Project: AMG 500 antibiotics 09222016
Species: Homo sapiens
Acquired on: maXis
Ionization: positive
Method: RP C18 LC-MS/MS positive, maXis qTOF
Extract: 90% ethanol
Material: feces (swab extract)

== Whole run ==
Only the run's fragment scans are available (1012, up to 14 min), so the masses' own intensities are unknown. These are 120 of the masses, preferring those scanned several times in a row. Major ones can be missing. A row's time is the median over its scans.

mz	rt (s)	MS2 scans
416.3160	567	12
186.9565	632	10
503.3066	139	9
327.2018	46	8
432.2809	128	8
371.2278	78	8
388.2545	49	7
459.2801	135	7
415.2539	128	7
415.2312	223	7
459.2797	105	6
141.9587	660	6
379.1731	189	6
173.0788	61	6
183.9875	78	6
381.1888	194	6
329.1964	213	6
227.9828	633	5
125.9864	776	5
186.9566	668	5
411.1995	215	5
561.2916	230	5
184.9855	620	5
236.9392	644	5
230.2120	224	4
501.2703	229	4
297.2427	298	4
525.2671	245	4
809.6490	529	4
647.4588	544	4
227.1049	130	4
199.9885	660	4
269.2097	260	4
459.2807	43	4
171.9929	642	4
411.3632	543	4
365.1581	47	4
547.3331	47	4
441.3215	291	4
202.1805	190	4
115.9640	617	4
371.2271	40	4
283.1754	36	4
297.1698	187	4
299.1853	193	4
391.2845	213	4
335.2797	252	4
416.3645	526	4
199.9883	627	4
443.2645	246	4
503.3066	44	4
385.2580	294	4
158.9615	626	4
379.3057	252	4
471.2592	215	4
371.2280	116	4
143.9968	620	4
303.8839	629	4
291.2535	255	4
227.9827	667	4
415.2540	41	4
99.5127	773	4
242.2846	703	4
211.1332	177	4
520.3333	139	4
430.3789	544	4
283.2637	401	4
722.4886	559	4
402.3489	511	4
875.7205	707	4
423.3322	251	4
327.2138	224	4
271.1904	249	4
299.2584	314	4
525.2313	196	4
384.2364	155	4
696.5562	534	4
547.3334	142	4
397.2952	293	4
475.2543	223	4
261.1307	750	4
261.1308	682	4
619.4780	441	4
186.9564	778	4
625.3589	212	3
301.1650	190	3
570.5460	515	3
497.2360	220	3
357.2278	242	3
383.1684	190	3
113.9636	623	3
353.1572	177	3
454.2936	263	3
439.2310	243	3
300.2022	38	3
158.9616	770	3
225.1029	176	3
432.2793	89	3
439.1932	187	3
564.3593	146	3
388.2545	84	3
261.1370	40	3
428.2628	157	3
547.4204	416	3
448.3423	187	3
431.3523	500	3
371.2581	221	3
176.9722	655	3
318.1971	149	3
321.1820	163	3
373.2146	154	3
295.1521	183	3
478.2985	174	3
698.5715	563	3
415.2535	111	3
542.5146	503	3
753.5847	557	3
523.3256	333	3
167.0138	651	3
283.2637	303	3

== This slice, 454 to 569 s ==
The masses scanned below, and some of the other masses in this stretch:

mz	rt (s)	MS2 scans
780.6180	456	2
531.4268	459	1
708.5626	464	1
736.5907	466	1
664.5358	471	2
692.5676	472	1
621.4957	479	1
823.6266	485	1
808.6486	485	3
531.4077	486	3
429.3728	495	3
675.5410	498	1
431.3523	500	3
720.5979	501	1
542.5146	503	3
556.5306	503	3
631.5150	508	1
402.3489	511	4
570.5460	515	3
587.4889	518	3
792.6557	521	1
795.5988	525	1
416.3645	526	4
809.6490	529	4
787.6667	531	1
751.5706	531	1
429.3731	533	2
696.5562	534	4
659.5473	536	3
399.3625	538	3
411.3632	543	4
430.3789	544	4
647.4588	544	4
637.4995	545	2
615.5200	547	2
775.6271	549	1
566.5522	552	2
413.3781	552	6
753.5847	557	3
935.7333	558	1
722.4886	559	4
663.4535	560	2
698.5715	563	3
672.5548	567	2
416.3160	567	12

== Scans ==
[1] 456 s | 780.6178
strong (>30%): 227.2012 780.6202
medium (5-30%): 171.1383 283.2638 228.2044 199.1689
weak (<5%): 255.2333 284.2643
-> Ion formula probably C42H86NO11+.
Annotated peaks: 171.1383: C10H19O2+; 199.1689: C12H23O2+; 227.2012: C14H27O2+; 255.2333: C16H31O2+; 283.2638: C18H35O2+; 780.6202: precursor
Possible structures for C42H82O11 [M+NH4]+ (probability): 0.14 CCCCCCCCCCCCCC(=O)OCCOCCOCCOCCOCCOCCOCCOCCOC(=O)CCCCCCCCCCC (in silico); 0.86 none of these

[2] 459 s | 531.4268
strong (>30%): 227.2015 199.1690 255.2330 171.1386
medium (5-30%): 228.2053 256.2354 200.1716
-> Ion formula probably C30H59O7+.
Annotated peaks: 171.1386: C10H19O2+; 199.1690: C12H23O2+; 227.2015: C14H27O2+; 255.2330: C16H31O2+
Possible structures for C30H58O7 [M+H]+ (probability): 0.48 CCCCCCCCCCCC(=O)OCCOCCOCCOCCOC(=O)CCCCCCCCC; 0.52 none of these

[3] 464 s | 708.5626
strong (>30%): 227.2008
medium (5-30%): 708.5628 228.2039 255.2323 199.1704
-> [M+NH4]+ of C38H74O10; a weak lead is CCCCCCCCCCCC(=O)OCCOCCOCCOCCOCCOCCOCCOC(=O)CCCCCCCCCCC or something close to it. Likely class: Glycerolipids.
Annotated peaks: 199.1704: C12H23O2+; 227.2008: C14H27O2+; 255.2323: C16H31O2+; 708.5628: precursor

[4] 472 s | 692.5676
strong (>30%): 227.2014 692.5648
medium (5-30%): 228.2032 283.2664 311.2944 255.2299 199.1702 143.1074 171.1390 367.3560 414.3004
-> Low-mass fragments fit 171.1390 C10H19O2+, 143.1074 C8H15O2+.

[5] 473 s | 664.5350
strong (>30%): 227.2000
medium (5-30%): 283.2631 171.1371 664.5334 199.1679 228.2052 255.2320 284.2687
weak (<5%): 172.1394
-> [M+NH4]+ of C36H70O9; a weak lead is CCCCCCCCCCCCCCCC(=O)OCCOCCOCCOCCOCCOCCOC(=O)CCCCCCC or something close to it.
Annotated peaks: 171.1371: C10H19O2+; 227.2000: C14H27O2+; 255.2320: C16H31O2+; 283.2631: C18H35O2+; 664.5334: precursor
Possible structures for C36H70O9 [M+NH4]+ (probability): 0.29 CCCCCCCCCCCCCCCC(=O)OCCOCCOCCOCCOCCOCCOC(=O)CCCCCCC; 0.28 CCCCCCCCCCCC(=O)OCCOCCOCCOCCOCCOCCOC(=O)CCCCCCCCCCC; 0.04 CCCCCCCCCCCCCC(=O)OCCOCCOCCOCCOCCOCCOC(=O)CCCCCCCCC (in silico); 0.39 none of these

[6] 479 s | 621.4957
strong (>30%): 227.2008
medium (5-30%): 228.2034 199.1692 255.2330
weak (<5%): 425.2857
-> Formula candidates: C34H69O9+ 0.19.

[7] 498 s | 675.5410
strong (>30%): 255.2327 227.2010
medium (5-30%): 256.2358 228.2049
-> Ion formula probably C42H73O6+. What was isolated is the M+2 isotope of that ion.

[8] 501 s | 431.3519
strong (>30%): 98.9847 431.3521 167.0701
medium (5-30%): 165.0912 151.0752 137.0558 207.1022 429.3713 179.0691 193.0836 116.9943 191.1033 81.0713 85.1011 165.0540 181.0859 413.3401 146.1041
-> Ion formula probably C28H47O3+. A better scan would help confirm this.

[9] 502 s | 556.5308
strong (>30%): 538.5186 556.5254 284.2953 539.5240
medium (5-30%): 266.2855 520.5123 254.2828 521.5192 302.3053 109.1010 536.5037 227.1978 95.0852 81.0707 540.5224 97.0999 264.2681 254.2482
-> C34H69NO4, [M+H]+: Cer 34:0;O3 or an isomer (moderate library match). Belongs to ceramide.
Annotated peaks: 95.0852: C7H11+; 109.1010: C8H13+; 254.2482: C16H32NO+; 254.2828: C17H36N+; 266.2855: C18H36N+; 284.2953: C18H38NO+; 302.3053: C18H40NO2+; 520.5123: C34H66NO2+; 538.5186: C34H68NO3+; 556.5254: precursor

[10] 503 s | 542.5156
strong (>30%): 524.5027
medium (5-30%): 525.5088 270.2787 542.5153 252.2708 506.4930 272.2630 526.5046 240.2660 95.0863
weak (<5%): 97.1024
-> C33H68NO4+; most likely C33H67NO4 as [M+H]+. No structure assigned. Likely class: Sphingolipids.
Annotated peaks: 95.0863: C7H11+; 270.2787: C17H36NO+; 506.4930: C33H64NO2+; 524.5027: C33H66NO3+; 542.5153: precursor

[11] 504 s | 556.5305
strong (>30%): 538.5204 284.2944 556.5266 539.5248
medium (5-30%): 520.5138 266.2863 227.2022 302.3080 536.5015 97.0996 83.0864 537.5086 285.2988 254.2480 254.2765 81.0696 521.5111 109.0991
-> Probably Cer 34:0;O3, C34H69NO4, as [M+H]+.
Annotated peaks: 81.0696: C6H9+; 83.0864: C6H11+; 254.2480: C16H32NO+; 284.2944: C18H38NO+; 538.5204: C34H68NO3+; 556.5266: precursor

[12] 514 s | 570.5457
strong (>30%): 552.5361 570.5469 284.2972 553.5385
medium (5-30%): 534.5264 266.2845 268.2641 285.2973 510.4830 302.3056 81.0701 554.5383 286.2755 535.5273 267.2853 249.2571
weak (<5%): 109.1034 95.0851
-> Tentatively the lipid Cer 35:0;O3 (C35H71NO4, [M+H]+).
Annotated peaks: 81.0701: C6H9+; 95.0851: C7H11+; 249.2571: C18H33+; 266.2845: C18H36N+; 268.2641: C17H34NO+; 286.2755: C17H36NO2+; 302.3056: C18H40NO2+; 534.5264: C35H68NO2+; 552.5361: C35H70NO3+; 570.5469: precursor

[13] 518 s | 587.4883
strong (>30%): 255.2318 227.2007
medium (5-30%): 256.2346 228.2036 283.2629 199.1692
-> Ion formula probably C34H67O7+.
Annotated peaks: 199.1692: C12H23O2+; 227.2007: C14H27O2+; 255.2318: C16H31O2+; 283.2629: C18H35O2+

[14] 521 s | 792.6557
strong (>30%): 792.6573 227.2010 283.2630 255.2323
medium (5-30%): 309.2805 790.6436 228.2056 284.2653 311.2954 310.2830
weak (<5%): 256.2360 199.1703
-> Ion formula probably C44H90NO10+.
Annotated peaks: 199.1703: C12H23O2+; 227.2010: C14H27O2+; 255.2323: C16H31O2+; 283.2630: C18H35O2+; 309.2805: C20H37O2+; 311.2954: C20H39O2+; 792.6573: precursor
Possible structures for C44H86O10 [M+NH4]+ (probability): 0.44 CCCCCCCCCCCCCCCCCC(=O)OCCOCCOCCOCCOCCOCCOCCOC(=O)CCCCCCCCCCC; 0.56 none of these

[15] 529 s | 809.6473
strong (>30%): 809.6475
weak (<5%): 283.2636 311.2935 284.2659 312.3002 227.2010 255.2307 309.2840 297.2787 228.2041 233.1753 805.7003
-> [M+Na]+ of C46H90O9; a weak lead is CCCCCCCCCCCCCCCCCC(=O)OCCOCCOCCOCCOCCOCCOC(=O)CCCCCCCCCCCCCCC or something close to it. Another ion of the same compound would help confirm this.
Annotated peaks: 227.2010: C14H27O2+; 233.1753: C12H25O4+; 255.2307: C16H31O2+; 283.2636: C18H35O2+; 297.2787: C19H37O2+; 311.2935: C20H39O2+; 809.6475: precursor

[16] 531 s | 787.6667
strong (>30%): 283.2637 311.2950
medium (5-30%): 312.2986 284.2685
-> Appears at about the same time as scan 15, and together they fit one molecule, C46H90O9, as [M+Na]+ there and [M+H]+ here. [M+H]+ of C46H90O9; a weak lead is CCCCCCCCCCCCCCCCCC(=O)OCCOCCOCCOCCOCCOCCOC(=O)CCCCCCCCCCCCCCC or something close to it.
Annotated peaks: 283.2637: C18H35O2+; 311.2950: C20H39O2+

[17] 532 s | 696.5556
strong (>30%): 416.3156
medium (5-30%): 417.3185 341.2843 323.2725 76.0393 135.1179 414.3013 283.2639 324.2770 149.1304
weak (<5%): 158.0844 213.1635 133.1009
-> Likely CCCCCC=CCC=CCCCCCCCC(=O)OC1CCC2(C)C(CCC3C2CCC2(C)C(C(C)CCC(=O)NCC(=O)O)CCC32)C1 or a close isomer (C44H73NO5, [M+H]+). Likely class: Steroids and steroid derivatives.
Annotated peaks: 76.0393: C2H6NO2+; 133.1009: C10H13+; 135.1179: C10H15+; 213.1635: C16H21+; 283.2639: C18H35O2+; 323.2725: C24H35+; 341.2843: C24H37O+; 414.3013: C26H40NO3+; 416.3156: C26H42NO3+

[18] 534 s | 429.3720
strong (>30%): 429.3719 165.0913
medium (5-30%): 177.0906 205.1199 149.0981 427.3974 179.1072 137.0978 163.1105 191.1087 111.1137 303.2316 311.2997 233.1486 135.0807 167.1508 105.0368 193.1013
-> Composition C29H49O2+; not identified further.

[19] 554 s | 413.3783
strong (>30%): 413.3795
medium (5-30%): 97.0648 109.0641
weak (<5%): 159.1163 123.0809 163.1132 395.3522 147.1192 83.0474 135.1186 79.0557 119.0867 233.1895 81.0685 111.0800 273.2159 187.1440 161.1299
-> Composition C29H49O+; not identified further. Likely class: Steroids and steroid derivatives.
Annotated peaks: 97.0648: C6H9O+; 109.0641: C7H9O+; 111.0800: C7H11O+; 123.0809: C8H11O+; 159.1163: C12H15+; 233.1895: C16H25O+; 413.3795: precursor
Possible structures for C29H48O [M+H]+ (probability): 0.09 CC(C)CCCC(C)C1CCC2C3C(CCC12C)C1(C)CCC(=O)C=C1CC3(C)C; 0.05 CCC1CC2=CC(=O)CCC2(C)C2CCC3(C)C(C(C)CCCC(C)C)CCC3C12; 0.05 CC(C)C(C)CCC(C)C1CCC2C3C(C)CC4=CC(=O)CCC4(C)C3CCC12C; 0.81 none of these

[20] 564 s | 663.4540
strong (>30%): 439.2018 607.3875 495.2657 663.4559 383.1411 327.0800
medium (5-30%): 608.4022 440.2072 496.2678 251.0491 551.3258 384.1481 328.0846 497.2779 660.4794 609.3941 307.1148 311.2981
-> C42H63O4P, [M+H]+: Tris(2,4-di-tert-butylphenyl)phosphate or an isomer (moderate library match). CC(C)(C)c1ccc(OP(=O)(Oc2ccc(C(C)(C)C)cc2C(C)(C)C)Oc2ccc(C(C)(C)C)cc2C(C)(C)C)c(C(C)(C)C)c1. Belongs to Organic acids and derivatives > Organic phosphoric acids and derivatives.
Annotated peaks: 383.1411: C22H24O4P+; 384.1481: C22H25O4P+•; 439.2018: C26H32O4P+; 495.2657: C30H40O4P+; 551.3258: C34H48O4P+; 607.3875: C38H56O4P+; 663.4559: precursor

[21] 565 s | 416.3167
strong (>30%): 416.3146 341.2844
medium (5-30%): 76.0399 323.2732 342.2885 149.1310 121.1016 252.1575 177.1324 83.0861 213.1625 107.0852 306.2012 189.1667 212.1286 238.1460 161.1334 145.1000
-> Glycolithocholic acid, CC(CCC(=O)NCC(=O)O)C1CCC2C3CCC4CC(O)CCC4(C)C3CCC12C or a close isomer (C26H43NO4, [M+H-H2O]+). Likely class: Steroids and steroid derivatives.
Annotated peaks: 76.0399: C2H6NO2+; 83.0861: C6H11+; 107.0852: C8H11+; 121.1016: C9H13+; 161.1334: C12H17+; 212.1286: C11H18NO3+; 213.1625: C16H21+; 323.2732: C24H35+; 341.2844: C24H37O+; 416.3146: precursor
Possible structures for C26H43NO4 [M+H-H2O]+ (probability): 0.44 Glycolithocholic acid, CC(CCC(=O)NCC(=O)O)C1CCC2C3CCC4CC(O)CCC4(C)C3CCC12C; 0.05 CC(CCC(=O)NCC(=O)O)C1CCC2C3C(O)CC4CCCCC4(C)C3CCC12C (in silico); 0.51 none of these

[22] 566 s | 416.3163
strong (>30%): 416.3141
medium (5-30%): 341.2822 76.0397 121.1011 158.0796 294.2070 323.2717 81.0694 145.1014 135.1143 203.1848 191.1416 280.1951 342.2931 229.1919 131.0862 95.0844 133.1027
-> Glycolithocholic acid, CC(CCC(=O)NCC(=O)O)C1CCC2C3CCC4CC(O)CCC4(C)C3CCC12C or a close isomer (C26H43NO4, [M+H-H2O]+). Likely class: Steroids and steroid derivatives.
Annotated peaks: 76.0397: C2H6NO2+; 81.0694: C6H9+; 121.1011: C9H13+; 131.0862: C10H11+; 145.1014: C11H13+; 294.2070: C17H28NO3+; 323.2717: C24H35+; 341.2822: C24H37O+; 342.2931: C24H38O+•; 416.3141: precursor
Possible structures for C26H43NO4 [M+H-H2O]+ (probability): 0.30 Glycolithocholic acid, CC(CCC(=O)NCC(=O)O)C1CCC2C3CCC4CC(O)CCC4(C)C3CCC12C; 0.03 CC(CCC(=O)NCC(=O)O)C1CCC2C3C(O)CC4CCCCC4(C)C3CCC12C (in silico); 0.67 none of these

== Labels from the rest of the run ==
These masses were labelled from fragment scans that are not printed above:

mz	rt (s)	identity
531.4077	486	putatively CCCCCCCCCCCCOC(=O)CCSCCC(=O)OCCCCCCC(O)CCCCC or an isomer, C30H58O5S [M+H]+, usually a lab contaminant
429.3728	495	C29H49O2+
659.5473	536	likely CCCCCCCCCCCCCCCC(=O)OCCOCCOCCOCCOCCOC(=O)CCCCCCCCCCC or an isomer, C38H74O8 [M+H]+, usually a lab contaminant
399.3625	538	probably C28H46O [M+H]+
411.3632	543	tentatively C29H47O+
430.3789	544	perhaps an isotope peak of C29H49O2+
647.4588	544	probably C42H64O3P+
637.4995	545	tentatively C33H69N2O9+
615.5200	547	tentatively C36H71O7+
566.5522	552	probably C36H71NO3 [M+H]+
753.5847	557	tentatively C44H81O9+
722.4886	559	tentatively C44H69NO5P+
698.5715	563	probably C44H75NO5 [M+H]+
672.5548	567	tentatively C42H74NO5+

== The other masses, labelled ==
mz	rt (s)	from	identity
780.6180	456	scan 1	tentatively C42H86NO11+
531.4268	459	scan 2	tentatively C30H59O7+
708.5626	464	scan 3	tentatively CCCCCCCCCCCC(=O)OCCOCCOCCOCCOCCOCCOCCOC(=O)CCCCCCCCCCC or an isomer, C38H74O10 [M+NH4]+, usually a lab contaminant
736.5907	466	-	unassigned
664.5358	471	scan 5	tentatively CCCCCCCCCCCCCCCC(=O)OCCOCCOCCOCCOCCOCCOC(=O)CCCCCCC or an isomer, C36H70O9 [M+NH4]+, usually a lab contaminant
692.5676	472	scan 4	unassigned
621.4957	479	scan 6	unassigned
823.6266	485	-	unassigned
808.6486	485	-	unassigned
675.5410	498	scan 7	perhaps an isotope peak of C42H73O6+
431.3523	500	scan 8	tentatively C28H47O3+
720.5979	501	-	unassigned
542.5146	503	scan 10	probably C33H67NO4 [M+H]+
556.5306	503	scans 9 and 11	likely Cer 34:0;O3, C34H69NO4 [M+H]+
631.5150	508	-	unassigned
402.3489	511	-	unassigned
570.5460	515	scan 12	tentatively Cer 35:0;O3, C35H71NO4 [M+H]+
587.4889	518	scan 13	tentatively C34H67O7+
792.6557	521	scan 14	tentatively C44H90NO10+
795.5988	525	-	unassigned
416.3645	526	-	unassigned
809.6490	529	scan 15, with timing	probably [M+Na]+ of the molecule that gives 787.6667 (C46H90O9), usually a lab contaminant
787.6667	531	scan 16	tentatively CCCCCCCCCCCCCCCCCC(=O)OCCOCCOCCOCCOCCOCCOC(=O)CCCCCCCCCCCCCCC or an isomer, C46H90O9 [M+H]+, usually a lab contaminant
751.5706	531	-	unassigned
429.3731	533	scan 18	probably C29H49O2+
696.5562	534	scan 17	likely CCCCCC=CCC=CCCCCCCCC(=O)OC1CCC2(C)C(CCC3C2CCC2(C)C(C(C)CCC(=O)NCC(=O)O)CCC32)C1 or an isomer, C44H73NO5 [M+H]+
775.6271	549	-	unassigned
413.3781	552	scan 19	C29H49O+
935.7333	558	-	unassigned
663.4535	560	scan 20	tentatively Tris(2,4-di-tert-butylphenyl)phosphate or an isomer, C42H63O4P [M+H]+, usually a lab contaminant
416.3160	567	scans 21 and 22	Glycolithocholic acid or an isomer, C26H43NO4 [M+H-H2O]+

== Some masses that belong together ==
- At 531 s, 2 masses probably come from one molecule, tentatively CCCCCCCCCCCCCCCCCC(=O)OCCOCCOCCOCCOCCOCCOC(=O)CCCCCCCCCCCCCCC or an isomer (C46H90O9), usually a lab contaminant: 787.6667 [M+H]+ and 809.6490 [M+Na]+.